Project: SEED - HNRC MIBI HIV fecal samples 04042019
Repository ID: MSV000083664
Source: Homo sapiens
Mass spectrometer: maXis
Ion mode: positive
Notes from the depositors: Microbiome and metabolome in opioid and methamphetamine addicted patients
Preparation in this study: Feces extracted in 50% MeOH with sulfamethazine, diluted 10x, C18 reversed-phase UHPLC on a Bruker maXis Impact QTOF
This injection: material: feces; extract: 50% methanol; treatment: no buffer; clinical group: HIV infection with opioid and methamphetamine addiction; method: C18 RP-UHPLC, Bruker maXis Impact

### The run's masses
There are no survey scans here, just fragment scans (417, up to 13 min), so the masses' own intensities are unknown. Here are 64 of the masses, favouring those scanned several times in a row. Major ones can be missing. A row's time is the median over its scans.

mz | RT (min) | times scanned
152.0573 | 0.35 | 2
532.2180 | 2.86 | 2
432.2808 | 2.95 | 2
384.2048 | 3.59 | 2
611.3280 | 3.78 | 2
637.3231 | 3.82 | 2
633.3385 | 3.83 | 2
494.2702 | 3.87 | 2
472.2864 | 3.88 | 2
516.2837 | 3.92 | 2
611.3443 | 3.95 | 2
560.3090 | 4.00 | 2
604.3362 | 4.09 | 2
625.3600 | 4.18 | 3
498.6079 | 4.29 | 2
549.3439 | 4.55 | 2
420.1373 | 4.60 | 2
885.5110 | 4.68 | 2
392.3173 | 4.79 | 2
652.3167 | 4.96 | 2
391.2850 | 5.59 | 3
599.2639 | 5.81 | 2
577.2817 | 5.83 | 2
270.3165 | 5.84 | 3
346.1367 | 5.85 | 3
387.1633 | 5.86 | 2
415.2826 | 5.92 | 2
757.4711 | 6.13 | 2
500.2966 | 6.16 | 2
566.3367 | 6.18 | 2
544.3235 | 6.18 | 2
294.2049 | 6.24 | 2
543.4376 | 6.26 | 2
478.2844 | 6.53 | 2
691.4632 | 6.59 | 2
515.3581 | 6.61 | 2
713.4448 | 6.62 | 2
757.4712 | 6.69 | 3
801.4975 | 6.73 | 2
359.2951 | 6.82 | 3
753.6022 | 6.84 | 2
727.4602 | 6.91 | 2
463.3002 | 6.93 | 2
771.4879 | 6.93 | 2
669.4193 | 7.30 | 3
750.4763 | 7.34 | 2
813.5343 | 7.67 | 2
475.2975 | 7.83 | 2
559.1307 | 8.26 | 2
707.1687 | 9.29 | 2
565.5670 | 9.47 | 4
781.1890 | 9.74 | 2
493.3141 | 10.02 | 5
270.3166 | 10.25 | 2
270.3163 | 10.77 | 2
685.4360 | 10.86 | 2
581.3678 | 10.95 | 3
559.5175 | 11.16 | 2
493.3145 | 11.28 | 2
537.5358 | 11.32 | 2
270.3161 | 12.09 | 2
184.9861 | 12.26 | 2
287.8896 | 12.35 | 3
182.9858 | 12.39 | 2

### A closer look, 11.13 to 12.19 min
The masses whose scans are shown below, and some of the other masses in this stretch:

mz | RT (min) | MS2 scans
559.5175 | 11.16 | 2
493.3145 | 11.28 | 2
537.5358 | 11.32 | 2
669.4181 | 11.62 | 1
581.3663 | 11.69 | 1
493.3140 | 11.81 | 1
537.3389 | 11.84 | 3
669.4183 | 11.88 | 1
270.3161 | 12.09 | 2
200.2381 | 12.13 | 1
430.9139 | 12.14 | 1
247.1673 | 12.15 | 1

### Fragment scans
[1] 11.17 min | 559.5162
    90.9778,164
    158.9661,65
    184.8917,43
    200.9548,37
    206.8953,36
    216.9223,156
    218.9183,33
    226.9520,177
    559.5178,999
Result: Likely inorganic or metal-containing ion. Confidence 0.80.

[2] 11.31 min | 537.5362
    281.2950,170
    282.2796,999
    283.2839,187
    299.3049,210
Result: [M+H]+ of C34H68N2O2; a weak lead is N-[2-(hexadecanoylamino)ethyl]hexadecanamide, CCCCCCCCCCCCCCCC(=O)NCCNC(=O)CCCCCCCCCCCCCCC or something close to it. Confidence 0.68. Class: Fatty Acyls.
Peak formulas, by exact mass:
- m/z 281.2950 C18H37N2+
- m/z 282.2796 C18H36NO+
- m/z 299.3049 C18H39N2O+

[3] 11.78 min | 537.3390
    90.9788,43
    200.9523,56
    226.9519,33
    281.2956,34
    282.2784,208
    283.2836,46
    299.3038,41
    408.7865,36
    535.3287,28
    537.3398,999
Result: Tentative composition C30H49O8+. A better scan would help confirm this.

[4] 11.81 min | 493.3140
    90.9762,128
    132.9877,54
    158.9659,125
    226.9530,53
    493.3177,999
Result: The ion is C26H46NaO7+. This ion alone may not settle the call.

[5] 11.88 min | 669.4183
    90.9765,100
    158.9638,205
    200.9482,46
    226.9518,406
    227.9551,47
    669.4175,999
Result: Tentative composition C34H62NaO11+. This ion alone may not settle the call.

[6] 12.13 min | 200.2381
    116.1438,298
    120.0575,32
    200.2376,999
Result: The ion is C13H30N+. Confidence 0.98. Class: Organonitrogen compounds. A better scan would help confirm this.
Peak formulas, by exact mass:
- m/z 116.1438 C7H18N+
- m/z 200.2376 C13H30N+ precursor

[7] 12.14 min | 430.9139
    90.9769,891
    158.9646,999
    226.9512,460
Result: Likely salt cluster ion. Confidence 0.80.

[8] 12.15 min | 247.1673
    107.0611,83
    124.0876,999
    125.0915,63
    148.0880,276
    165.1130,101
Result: Tentative composition C12H19N6+. Confidence 0.74.
Peak formulas, by exact mass:
- m/z 107.0611 C6H7N2+
- m/z 124.0876 C6H10N3+
- m/z 148.0880 C8H10N3+
- m/z 165.1130 C8H13N4+

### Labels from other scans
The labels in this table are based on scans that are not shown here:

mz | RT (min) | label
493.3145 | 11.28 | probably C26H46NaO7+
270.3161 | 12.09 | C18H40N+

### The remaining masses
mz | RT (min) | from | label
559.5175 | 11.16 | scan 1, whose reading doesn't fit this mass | unassigned
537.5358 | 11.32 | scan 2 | tentatively N-[2-(hexadecanoylamino)ethyl]hexadecanamide or an isomer, C34H68N2O2 [M+H]+, usually a lab contaminant
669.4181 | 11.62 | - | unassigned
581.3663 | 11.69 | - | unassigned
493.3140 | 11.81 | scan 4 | probably C26H46NaO7+
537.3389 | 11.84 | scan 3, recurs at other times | tentatively C30H49O8+ (perhaps background, or a peak's tail)
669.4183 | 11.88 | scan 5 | tentatively C34H62NaO11+
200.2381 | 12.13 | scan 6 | probably C13H30N+
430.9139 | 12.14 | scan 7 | probably a salt cluster ion
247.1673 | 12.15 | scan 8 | tentatively C12H19N6+